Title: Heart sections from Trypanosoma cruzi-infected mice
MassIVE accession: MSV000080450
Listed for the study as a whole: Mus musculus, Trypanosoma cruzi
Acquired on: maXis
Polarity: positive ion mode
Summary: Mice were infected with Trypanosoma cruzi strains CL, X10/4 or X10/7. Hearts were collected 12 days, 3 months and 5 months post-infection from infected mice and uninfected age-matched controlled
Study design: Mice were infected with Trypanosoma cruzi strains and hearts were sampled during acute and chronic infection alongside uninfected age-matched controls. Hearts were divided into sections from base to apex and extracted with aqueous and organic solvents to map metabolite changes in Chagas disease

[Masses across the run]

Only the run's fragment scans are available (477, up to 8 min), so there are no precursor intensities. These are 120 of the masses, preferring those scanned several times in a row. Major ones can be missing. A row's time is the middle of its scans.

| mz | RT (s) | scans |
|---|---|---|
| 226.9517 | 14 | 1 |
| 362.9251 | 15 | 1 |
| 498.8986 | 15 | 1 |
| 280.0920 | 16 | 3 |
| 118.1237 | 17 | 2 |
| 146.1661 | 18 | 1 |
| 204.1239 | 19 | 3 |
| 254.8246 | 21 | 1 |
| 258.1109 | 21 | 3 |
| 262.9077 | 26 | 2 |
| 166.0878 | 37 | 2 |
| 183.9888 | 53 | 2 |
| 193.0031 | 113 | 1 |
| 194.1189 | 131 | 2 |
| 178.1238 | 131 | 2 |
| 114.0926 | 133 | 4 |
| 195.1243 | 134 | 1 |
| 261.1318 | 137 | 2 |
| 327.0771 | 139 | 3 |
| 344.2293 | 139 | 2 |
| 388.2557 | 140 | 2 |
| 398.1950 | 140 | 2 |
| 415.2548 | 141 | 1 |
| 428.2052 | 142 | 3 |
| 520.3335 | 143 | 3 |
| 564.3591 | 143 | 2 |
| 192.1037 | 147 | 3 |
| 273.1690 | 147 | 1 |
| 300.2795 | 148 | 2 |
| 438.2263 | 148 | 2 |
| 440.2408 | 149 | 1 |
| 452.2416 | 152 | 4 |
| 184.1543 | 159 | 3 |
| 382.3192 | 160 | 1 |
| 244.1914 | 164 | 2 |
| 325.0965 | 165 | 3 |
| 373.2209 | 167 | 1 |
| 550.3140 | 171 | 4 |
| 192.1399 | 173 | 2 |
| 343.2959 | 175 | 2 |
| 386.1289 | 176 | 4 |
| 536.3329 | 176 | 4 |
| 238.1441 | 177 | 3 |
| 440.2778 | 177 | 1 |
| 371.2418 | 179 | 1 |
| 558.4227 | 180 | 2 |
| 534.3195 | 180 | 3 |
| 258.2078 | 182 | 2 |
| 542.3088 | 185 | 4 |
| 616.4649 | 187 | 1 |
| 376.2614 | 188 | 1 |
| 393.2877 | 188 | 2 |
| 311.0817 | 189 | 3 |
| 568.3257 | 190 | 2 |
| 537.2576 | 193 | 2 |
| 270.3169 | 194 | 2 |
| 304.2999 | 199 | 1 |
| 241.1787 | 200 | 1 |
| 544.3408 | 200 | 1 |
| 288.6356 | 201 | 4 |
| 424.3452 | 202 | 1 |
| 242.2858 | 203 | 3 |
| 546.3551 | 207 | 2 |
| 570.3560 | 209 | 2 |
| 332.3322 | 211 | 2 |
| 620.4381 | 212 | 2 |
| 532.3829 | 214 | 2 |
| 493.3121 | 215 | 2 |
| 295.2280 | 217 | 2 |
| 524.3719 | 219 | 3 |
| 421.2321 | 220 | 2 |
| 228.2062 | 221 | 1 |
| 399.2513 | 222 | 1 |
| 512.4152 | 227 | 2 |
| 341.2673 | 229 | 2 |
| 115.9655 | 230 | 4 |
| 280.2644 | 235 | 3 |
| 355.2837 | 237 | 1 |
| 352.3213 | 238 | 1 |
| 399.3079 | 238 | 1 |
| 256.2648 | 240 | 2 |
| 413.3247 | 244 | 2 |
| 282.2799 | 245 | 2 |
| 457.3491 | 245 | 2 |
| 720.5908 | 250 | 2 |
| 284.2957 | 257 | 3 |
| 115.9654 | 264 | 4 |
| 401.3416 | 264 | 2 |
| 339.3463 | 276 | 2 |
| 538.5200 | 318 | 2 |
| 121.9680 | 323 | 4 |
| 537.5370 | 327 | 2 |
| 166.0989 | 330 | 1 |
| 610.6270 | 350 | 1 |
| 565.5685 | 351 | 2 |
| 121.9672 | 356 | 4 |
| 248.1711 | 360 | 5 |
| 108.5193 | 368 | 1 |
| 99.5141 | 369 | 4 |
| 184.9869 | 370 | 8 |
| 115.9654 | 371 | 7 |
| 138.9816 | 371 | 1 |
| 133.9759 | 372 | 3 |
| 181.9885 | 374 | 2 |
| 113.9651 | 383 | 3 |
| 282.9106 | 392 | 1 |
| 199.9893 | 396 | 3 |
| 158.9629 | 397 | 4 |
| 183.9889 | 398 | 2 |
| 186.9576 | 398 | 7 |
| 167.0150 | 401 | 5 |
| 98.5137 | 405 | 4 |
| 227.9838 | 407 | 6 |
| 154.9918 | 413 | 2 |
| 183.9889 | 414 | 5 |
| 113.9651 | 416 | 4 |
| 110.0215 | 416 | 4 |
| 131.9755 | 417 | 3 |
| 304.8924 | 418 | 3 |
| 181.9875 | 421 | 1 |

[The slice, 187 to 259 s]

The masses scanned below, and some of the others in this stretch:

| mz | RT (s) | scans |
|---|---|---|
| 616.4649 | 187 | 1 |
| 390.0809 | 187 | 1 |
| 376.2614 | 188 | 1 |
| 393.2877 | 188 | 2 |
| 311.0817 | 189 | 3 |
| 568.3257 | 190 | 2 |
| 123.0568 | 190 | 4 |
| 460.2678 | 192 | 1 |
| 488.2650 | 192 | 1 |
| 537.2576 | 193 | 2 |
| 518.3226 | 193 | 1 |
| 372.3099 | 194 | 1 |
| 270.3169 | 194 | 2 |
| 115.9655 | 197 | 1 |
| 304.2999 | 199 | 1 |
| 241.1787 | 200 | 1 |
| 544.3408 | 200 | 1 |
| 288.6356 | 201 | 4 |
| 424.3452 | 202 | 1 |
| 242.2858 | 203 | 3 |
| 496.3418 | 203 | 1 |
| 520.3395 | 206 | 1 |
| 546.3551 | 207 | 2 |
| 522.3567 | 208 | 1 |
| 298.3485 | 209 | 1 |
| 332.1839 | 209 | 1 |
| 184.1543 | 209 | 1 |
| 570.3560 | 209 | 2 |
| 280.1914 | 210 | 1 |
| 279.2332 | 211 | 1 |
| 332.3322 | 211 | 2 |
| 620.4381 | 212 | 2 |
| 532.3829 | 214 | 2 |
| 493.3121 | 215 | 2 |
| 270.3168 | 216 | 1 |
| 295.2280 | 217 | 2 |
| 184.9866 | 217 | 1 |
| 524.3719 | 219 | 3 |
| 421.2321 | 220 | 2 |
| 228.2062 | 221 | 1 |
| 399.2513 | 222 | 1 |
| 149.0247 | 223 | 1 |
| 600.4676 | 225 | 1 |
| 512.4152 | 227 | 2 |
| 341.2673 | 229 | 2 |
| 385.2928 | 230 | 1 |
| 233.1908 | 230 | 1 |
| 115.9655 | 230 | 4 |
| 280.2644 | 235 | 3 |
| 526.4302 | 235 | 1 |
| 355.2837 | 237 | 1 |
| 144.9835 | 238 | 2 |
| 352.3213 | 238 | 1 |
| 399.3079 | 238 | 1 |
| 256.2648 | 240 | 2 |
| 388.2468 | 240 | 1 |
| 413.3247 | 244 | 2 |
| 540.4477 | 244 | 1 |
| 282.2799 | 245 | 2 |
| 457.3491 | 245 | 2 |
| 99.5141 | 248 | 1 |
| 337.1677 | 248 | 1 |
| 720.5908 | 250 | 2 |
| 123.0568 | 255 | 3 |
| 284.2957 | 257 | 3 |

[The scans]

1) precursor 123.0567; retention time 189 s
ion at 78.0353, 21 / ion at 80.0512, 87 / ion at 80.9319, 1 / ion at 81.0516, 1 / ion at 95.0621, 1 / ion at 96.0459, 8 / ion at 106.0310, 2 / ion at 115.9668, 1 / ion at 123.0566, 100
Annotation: Tentatively Nicotinamide, NC(=O)c1cccnc1 (C6H6N2O, [M+H]+). This scan alone may not settle the call. Estimated probability 0.61.
Assigned peaks: 78.0353 = C5H4N+ (loss of CH3NO) | 80.0512 = C5H6N+ (loss of HNCO) | 96.0459 = C5H6NO+ (loss of HCN) | 123.0566 = precursor
Chance of each structure for C6H6N2O [M+H]+: 61% Nicotinamide, NC(=O)c1cccnc1 | 39% none of these

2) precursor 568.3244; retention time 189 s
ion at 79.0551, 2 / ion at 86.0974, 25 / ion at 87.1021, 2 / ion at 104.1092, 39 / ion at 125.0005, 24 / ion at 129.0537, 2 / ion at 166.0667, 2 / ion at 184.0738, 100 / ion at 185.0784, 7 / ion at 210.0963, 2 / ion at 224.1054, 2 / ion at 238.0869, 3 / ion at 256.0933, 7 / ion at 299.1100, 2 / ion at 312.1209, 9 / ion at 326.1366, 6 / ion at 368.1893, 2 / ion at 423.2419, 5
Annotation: A weak lead: PC 18:1;O2, C26H50NO10P, [M+H]+. Estimated probability 0.86.
Assigned peaks: 86.0974 = C5H12N+ | 104.1092 = C5H14NO+ | 125.0005 = C2H6O4P+ | 184.0738 = C5H15NO4P+ | 326.1366 = C12H25NO7P+ | 423.2419 = C23H35O7+

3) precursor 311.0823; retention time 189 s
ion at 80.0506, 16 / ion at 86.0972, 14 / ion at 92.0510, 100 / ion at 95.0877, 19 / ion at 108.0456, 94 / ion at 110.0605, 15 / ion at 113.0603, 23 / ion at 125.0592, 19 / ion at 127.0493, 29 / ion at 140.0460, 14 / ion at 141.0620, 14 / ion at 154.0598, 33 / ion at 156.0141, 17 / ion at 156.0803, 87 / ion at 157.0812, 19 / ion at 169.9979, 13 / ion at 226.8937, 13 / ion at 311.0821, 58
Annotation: Likely Sulfadimethoxine, COc1cc(NS(=O)(=O)c2ccc(N)cc2)nc(OC)n1 (C12H14N4O4S, [M+H]+). Estimated probability 0.78. Likely class: Benzene and substituted derivatives.
Assigned peaks: 80.0506 = C5H6N+ | 92.0510 = C6H6N+ from *c1ccc(N)cc1 | 95.0877 = C7H11+ | 108.0456 = C6H6NO+ | 110.0605 = C6H8NO+ | 113.0603 = C6H9O2+ | 140.0460 = C5H6N3O2+ | 156.0141 = C6H6NO2S+ from *S(=O)(=O)c1ccc(N)cc1 | 311.0821 = precursor
Chance of each structure for C12H14N4O4S [M+H]+: 78% Sulfadimethoxine, COc1cc(NS(=O)(=O)c2ccc(N)cc2)nc(OC)n1 | 8% Sulfadoxine, COc1ncnc(NS(=O)(=O)c2ccc(N)cc2)c1OC | 8% sulphamoprine, COc1cc(OC)nc(NS(=O)(=O)c2ccc(N)cc2)n1 | 6% none of these

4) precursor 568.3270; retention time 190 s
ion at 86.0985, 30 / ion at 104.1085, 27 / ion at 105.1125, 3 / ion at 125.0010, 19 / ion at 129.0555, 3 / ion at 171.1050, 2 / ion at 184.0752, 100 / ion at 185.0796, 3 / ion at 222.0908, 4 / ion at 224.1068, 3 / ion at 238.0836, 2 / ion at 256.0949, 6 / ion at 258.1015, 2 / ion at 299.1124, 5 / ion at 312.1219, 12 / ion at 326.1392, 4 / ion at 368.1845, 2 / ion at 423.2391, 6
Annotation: A weak lead: PC 18:1;O2, C26H50NO10P, [M+H]+. This scan alone may not settle the call. Estimated probability 0.83.
Assigned peaks: 86.0985 = C5H12N+ | 104.1085 = C5H14NO+ | 125.0010 = C2H6O4P+ | 184.0752 = C5H15NO4P+ | 222.0908 = C8H17NO4P+ | 256.0949 = C8H19NO6P+ | 312.1219 = C11H23NO7P+ | 326.1392 = C12H25NO7P+ | 423.2391 = C23H35O7+

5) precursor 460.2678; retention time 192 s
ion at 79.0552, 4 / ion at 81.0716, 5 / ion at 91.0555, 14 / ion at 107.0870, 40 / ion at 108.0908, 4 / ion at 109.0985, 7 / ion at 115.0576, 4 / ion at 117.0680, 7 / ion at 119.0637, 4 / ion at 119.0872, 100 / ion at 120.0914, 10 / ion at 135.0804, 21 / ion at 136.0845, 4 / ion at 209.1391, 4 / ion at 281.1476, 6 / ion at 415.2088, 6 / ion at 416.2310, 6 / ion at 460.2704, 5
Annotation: Ion formula probably C26H38NO6+. This scan alone may not settle the call. Estimated probability 0.78.
Assigned peaks: 81.0716 = C6H9+ | 91.0555 = C7H7+ | 107.0870 = C8H11+ | 119.0872 = C9H11+ | 135.0804 = C9H11O+ | 460.2704 = precursor

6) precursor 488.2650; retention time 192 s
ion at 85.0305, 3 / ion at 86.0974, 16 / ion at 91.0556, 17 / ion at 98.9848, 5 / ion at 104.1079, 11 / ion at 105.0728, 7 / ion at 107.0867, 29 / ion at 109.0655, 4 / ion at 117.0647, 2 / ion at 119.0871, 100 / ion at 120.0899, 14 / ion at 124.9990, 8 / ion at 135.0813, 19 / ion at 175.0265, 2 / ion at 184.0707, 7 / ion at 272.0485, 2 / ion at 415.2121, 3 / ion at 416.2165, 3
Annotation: Low-mass fragments fit 119.0871 C9H11+, 104.1079 C5H14NO+, 91.0556 C7H7+, 86.0974 C5H12N+. No confident formula. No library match.

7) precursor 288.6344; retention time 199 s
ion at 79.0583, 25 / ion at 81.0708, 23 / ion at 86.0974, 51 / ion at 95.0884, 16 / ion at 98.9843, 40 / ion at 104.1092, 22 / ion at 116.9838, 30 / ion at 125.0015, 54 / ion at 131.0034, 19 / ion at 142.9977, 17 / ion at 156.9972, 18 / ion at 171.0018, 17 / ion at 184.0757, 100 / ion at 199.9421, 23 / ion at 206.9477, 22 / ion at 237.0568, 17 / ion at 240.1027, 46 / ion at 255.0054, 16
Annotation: Low-mass fragments fit 86.0974 C5H12N+. No confident formula. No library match.

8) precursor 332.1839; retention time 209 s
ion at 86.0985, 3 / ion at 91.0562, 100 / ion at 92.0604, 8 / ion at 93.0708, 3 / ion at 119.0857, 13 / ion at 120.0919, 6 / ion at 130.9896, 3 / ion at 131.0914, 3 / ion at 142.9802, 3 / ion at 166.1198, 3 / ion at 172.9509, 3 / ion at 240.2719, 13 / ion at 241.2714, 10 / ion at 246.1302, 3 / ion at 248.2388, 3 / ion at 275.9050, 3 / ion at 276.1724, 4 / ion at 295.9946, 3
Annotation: Ion formula probably C19H26NO4+. Estimated probability 0.84.
Assigned peaks: 91.0562 = C7H7+ | 119.0857 = C9H11+

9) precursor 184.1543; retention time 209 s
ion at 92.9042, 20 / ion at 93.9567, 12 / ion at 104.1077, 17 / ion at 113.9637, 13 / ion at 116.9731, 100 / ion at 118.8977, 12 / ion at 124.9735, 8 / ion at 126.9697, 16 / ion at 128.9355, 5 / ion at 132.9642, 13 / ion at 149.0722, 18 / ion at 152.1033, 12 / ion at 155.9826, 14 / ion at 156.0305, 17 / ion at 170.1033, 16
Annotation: Likely inorganic or metal-containing ion. This scan alone may not settle the call. Estimated probability 0.75.

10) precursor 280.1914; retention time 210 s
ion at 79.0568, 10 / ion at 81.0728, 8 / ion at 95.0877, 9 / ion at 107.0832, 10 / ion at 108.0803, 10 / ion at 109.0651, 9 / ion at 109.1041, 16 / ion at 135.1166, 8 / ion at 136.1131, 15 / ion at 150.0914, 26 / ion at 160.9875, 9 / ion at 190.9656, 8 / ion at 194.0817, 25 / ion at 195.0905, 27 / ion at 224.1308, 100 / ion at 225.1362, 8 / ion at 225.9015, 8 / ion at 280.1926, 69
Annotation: Likely formula C16H25NO3 ([M+H]+, ion C16H26NO3+). Estimated probability 0.80.
Assigned peaks: 95.0877 = C7H11+ | 108.0803 = C7H10N+ | 109.0651 = C7H9O+ | 136.1131 = C9H14N+ | 150.0914 = C9H12NO+ | 194.0817 = C10H12NO3+ (loss of C6H14) | 224.1308 = C12H18NO3+ (loss of C4H8) | 280.1926 = precursor

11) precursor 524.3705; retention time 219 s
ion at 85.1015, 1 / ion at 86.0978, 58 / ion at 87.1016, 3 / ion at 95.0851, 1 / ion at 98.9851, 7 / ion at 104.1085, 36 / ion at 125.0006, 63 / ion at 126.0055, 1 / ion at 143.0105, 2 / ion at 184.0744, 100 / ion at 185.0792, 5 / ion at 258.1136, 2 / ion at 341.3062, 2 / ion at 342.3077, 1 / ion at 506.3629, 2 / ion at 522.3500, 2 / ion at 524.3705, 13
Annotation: lysophosphatidylcholine; LPC 18:0; C26H54NO7P; [M+H]+.
Assigned peaks: 86.0978 = C5H12N+ | 98.9851 = H4O4P+ | 104.1085 = C5H14NO+ | 125.0006 = C2H6O4P+ | 184.0744 = C5H15NO4P+

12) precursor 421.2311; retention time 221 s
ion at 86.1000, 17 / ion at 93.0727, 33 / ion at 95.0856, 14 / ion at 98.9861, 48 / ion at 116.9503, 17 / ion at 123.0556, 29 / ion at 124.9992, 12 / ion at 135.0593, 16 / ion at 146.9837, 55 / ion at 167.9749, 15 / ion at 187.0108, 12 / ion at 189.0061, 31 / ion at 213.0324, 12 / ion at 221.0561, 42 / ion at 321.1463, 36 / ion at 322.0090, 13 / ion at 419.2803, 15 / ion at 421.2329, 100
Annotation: Tentatively Tri(butoxyethyl)phosphate, CCCCOCCOP(=O)(OCCOCCCC)OCCOCCCC (C18H39O7P, [M+Na]+).

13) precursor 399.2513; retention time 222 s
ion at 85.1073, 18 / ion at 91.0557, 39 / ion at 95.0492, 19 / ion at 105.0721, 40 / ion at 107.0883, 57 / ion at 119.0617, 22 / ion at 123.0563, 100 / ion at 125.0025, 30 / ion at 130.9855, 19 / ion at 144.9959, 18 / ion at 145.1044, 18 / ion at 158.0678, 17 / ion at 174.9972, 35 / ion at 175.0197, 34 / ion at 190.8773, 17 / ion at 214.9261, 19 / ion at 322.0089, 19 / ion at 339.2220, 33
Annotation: Elutes with scan 12, and together they fit one molecule, C18H39O7P, as [M+Na]+ there and [M+H]+ here. Going by this scan only: Low-mass fragments fit 107.0883 C8H11+, 91.0557 C7H7+. No confident formula. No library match.

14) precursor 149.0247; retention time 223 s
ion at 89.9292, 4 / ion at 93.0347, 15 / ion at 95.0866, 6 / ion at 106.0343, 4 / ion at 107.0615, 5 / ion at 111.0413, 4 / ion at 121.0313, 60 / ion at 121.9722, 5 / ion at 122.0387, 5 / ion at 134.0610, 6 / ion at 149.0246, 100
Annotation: Ion formula probably C8H5O3+. This scan alone may not settle the call. Estimated probability 0.86.
Assigned peaks: 93.0347 = C6H5O+ (loss of C2O2) | 121.0313 = C7H5O2+ (loss of CO) | 149.0246 = precursor

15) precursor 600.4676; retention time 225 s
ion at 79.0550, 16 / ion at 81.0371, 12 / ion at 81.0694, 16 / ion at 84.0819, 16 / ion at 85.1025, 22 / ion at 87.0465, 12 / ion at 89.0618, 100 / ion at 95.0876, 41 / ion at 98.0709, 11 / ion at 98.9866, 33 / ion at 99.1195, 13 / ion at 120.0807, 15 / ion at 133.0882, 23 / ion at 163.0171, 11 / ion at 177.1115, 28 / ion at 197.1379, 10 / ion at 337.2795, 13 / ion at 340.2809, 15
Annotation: Tentatively Polidocanol, CCCCCCCCCCCCOCCOCCOCCOCCOCCOCCOCCOCCOCCO or a related isomer (C30H62O10, [M+NH4]+). Estimated probability 0.56.
Assigned peaks: 79.0550 = C6H7+ | 81.0694 = C6H9+ | 85.1025 = C6H13+ | 87.0465 = C4H7O2+ | 89.0618 = C4H9O2+ | 95.0876 = C7H11+ | 99.1195 = C7H15+ | 133.0882 = C6H13O3+

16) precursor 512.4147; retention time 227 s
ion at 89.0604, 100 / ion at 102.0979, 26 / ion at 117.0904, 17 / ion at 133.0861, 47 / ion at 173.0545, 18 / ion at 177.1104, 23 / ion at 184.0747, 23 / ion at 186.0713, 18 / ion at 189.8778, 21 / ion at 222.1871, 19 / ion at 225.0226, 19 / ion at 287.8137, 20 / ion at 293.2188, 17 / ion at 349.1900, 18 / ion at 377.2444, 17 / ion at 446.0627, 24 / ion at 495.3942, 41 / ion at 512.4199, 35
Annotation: Precursor loses NH3 to 495.3942. Low-mass fragments fit 89.0604 C4H9O2+. No confident formula. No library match.

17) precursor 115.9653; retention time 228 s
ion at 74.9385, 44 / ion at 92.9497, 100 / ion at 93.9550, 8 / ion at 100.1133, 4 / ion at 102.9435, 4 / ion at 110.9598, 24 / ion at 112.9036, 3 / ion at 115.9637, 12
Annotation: Likely inorganic or metal-containing ion. Estimated probability 0.80.

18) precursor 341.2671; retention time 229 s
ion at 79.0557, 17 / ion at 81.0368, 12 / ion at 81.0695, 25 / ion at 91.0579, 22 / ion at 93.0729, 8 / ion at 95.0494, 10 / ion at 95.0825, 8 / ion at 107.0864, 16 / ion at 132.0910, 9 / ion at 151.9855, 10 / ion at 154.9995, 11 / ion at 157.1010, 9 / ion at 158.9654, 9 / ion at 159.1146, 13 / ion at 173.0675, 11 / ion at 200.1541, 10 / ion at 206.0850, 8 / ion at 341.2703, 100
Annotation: Low-mass fragments fit 79.0557 C6H7+. No confident formula. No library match.

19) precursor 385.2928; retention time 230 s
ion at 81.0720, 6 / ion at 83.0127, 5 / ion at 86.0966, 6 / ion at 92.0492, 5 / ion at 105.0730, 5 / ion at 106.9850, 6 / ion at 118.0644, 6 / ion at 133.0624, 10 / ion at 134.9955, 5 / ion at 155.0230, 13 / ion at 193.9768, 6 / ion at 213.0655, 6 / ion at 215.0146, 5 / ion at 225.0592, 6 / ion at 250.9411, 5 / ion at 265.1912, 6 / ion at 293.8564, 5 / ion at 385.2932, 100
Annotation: Low-mass fragments fit 86.0966 C5H12N+, 81.0720 C6H9+. No confident formula. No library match.

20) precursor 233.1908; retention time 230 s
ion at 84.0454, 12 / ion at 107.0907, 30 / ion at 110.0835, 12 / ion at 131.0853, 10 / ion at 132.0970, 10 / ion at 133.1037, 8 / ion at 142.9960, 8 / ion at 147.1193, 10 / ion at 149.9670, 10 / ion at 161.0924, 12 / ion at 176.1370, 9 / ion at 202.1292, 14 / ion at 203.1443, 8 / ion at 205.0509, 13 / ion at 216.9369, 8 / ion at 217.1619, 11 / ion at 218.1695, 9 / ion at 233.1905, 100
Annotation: Ion formula probably C16H25O+. This spectrum alone may not be enough to confirm it.

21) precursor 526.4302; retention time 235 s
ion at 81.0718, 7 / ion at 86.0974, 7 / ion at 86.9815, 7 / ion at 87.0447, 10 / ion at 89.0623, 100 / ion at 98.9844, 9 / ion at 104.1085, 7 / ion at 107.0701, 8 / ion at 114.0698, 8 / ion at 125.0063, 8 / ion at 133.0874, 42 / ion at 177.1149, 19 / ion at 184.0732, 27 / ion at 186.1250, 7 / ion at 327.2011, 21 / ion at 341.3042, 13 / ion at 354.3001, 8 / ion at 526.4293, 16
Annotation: Likely formula C27H56O8 ([M+NH4]+, ion C27H60NO8+). This scan alone may not settle the call. Estimated probability 0.74.
Assigned peaks: 81.0718 = C6H9+ | 87.0447 = C4H7O2+ | 107.0701 = C4H11O3+
Chance of each structure for C27H56O8 [M+NH4]+: 16% CCCCCCCCCCCCCOCCOCCOCCOCCOCCOCCOCCO | 4% CCCCCCCCCCCC(C)OCCOCCOCCOCCOCCOCCOCCO (in silico) | 3% CC(C)CCCCCCCCCCOCCOCCOCCOCCOCCOCCOCCO | 77% none of these

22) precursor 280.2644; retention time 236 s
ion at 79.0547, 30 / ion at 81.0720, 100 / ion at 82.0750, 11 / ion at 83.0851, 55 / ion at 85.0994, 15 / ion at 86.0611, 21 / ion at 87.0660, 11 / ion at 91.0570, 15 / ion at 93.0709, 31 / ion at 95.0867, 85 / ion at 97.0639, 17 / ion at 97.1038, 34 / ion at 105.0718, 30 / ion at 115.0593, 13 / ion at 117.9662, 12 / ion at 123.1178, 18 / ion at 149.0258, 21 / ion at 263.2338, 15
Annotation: Ion formula C18H34NO+; adduct and structure open. Estimated probability 0.99.
Assigned peaks: 79.0547 = C6H7+ | 81.0720 = C6H9+ | 83.0851 = C6H11+ | 86.0611 = C4H8NO+ | 93.0709 = C7H9+ | 95.0867 = C7H11+ | 97.1038 = C7H13+ | 105.0718 = C8H9+ | 123.1178 = C9H15+

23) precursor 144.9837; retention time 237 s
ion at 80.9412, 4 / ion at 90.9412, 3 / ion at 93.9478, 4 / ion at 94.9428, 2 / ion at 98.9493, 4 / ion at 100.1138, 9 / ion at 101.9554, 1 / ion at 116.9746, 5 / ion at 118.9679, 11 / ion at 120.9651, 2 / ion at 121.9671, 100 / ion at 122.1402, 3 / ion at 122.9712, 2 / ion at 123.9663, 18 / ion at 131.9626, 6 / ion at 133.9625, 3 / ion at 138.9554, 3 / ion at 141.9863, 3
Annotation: Likely inorganic or metal-containing ion. Estimated probability 0.80.

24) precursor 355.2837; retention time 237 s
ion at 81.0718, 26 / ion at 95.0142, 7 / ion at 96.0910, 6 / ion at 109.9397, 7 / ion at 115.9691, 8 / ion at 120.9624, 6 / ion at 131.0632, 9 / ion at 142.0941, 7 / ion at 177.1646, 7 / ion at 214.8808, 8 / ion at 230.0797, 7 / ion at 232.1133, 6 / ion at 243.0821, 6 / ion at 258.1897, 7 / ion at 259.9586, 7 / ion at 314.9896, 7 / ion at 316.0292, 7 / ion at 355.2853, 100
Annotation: Low-mass fragments fit 95.0142 C5H3O2+, 81.0718 C6H9+. No confident formula. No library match.

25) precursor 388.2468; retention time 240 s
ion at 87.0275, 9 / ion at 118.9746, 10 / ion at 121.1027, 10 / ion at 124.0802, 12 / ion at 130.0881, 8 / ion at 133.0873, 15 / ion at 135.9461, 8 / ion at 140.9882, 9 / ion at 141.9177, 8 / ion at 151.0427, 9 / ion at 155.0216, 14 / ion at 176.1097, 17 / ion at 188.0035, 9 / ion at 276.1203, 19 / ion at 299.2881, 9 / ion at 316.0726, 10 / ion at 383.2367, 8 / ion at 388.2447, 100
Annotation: Low-mass fragments fit 121.1027 C9H13+. No confident formula. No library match.

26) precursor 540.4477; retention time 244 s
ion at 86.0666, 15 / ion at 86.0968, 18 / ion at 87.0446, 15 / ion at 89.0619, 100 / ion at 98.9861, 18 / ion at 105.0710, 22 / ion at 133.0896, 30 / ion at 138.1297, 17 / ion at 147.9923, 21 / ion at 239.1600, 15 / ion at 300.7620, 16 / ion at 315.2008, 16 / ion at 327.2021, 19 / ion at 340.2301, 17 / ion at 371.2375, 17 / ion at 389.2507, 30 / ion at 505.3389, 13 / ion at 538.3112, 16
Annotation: Ion formula probably C28H62NO8+. This scan alone may not settle the call.

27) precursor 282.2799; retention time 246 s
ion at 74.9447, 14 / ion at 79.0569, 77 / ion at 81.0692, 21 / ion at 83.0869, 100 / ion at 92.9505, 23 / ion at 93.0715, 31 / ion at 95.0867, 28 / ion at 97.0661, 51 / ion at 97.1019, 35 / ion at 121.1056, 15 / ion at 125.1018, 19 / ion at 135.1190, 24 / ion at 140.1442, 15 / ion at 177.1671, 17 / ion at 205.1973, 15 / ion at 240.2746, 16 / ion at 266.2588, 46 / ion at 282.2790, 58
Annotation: Low-mass fragments fit 140.1442 C9H18N+, 97.1019 C7H13+, 95.0867 C7H11+, 83.0869 C6H11+. No confident formula. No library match.

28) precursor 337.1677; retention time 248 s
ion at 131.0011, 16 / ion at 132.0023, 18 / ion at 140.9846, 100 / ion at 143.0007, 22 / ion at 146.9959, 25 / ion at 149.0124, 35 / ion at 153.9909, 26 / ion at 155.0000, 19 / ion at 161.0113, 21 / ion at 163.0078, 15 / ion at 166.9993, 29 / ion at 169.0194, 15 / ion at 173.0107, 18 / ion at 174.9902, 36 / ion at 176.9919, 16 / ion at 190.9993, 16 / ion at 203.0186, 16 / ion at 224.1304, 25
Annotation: Likely metal adduct ion. This scan alone may not settle the call. Estimated probability 0.68.

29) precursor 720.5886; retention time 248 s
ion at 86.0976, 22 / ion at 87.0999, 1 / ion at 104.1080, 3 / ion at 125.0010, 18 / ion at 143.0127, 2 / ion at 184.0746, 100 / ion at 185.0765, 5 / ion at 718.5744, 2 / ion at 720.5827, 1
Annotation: Level 3: PC O-32:0 | C40H82NO7P | [M+H]+.
Assigned peaks: 86.0976 = C5H12N+ | 125.0010 = C2H6O4P+ | 184.0746 = C5H15NO4P+

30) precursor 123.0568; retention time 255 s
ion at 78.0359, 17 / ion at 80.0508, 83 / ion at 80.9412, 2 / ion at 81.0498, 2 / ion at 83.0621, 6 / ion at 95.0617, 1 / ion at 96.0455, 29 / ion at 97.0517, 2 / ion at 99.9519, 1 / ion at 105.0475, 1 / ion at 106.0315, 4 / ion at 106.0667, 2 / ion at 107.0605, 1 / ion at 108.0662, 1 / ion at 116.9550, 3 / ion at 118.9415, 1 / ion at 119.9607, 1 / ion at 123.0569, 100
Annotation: Precursor loses HNCO to 80.0508, CH3NO to 78.0359. Low-mass fragments fit 83.0621 C4H7N2+, 80.0508 C5H6N+. No confident formula. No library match.

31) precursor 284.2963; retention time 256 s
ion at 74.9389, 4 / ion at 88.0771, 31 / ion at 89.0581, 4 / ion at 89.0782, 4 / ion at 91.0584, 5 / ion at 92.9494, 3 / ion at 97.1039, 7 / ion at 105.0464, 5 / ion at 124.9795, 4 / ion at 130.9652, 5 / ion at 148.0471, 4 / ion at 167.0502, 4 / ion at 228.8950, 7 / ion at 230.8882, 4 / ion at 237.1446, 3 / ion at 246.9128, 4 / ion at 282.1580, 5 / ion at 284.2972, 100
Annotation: Ion formula probably C18H38NO+.

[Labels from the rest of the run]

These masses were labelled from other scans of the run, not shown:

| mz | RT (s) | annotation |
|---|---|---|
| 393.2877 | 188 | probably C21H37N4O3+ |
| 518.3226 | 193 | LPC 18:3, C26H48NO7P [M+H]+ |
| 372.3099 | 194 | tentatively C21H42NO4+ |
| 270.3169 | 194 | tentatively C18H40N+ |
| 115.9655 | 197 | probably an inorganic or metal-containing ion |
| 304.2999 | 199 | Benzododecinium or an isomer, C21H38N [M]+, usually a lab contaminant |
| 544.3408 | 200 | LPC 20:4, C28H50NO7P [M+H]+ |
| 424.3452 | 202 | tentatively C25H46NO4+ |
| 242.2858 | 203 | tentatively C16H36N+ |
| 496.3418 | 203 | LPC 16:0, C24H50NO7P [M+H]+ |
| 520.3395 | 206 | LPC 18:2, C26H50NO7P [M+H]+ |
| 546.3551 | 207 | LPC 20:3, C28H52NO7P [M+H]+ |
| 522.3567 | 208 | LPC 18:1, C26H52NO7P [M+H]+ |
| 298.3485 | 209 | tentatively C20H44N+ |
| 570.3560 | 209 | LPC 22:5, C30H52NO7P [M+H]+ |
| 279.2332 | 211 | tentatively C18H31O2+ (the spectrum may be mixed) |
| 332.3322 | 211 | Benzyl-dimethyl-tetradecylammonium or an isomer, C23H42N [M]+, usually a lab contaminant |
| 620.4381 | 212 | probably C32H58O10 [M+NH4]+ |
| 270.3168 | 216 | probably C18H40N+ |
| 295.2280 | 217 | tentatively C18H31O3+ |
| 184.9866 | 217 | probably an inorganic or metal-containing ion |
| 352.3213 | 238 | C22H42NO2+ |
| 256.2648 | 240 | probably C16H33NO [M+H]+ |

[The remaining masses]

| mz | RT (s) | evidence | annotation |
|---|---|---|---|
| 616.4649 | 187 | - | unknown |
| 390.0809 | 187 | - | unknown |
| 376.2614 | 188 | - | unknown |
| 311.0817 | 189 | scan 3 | likely Sulfadimethoxine, C12H14N4O4S [M+H]+, often an added standard |
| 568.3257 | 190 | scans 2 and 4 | tentatively PC 18:1;O2, C26H50NO10P [M+H]+ |
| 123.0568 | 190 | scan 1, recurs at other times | tentatively Nicotinamide, C6H6N2O [M+H]+ (perhaps background, or a peak's tail) |
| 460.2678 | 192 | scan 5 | tentatively C26H38NO6+ |
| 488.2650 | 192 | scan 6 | unknown |
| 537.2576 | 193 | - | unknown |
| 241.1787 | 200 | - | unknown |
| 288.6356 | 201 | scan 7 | unknown |
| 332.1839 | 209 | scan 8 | tentatively C19H26NO4+ |
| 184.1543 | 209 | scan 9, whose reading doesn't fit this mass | unknown |
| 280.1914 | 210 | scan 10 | probably C16H25NO3 [M+H]+ |
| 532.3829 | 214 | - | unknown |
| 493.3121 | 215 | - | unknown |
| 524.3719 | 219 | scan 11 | LPC 18:0, C26H54NO7P [M+H]+ |
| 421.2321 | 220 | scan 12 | tentatively Tri(butoxyethyl)phosphate, C18H39O7P [M+Na]+, usually a lab contaminant |
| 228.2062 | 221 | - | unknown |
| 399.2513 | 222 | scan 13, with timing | probably [M+H]+ of the molecule that gives 421.2321 (tentatively Tri(butoxyethyl)phosphate), usually a lab contaminant |
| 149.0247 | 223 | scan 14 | tentatively C8H5O3+ |
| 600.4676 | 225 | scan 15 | tentatively Polidocanol or an isomer, C30H62O10 [M+NH4]+, usually a lab contaminant |
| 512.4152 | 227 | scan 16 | unknown |
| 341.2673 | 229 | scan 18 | unknown |
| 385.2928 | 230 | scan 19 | unknown |
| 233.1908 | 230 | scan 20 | tentatively C16H25O+ |
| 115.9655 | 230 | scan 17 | probably an inorganic or metal-containing ion |
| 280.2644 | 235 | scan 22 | C18H34NO+ |
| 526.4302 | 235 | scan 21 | probably C27H56O8 [M+NH4]+ |
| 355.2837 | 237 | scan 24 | unknown |
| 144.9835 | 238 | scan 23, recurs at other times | probably an inorganic or metal-containing ion (perhaps background, or a peak's tail) |
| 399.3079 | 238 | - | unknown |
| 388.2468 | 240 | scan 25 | unknown |
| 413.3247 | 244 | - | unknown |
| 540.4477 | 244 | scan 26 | tentatively C28H62NO8+ |
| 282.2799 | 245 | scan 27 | unknown |
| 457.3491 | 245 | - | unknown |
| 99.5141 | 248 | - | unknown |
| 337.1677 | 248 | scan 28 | probably a metal adduct ion |
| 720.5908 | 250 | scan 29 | PC O-32:0, C40H82NO7P [M+H]+ |
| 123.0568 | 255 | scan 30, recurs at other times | unknown (perhaps background, or a peak's tail) |
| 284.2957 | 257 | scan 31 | tentatively C18H38NO+ |

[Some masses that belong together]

- At 220 s, 2 masses probably come from one molecule, tentatively Tri(butoxyethyl)phosphate (C18H39O7P), usually a lab contaminant: 421.2321 [M+Na]+ and 399.2513 [M+H]+.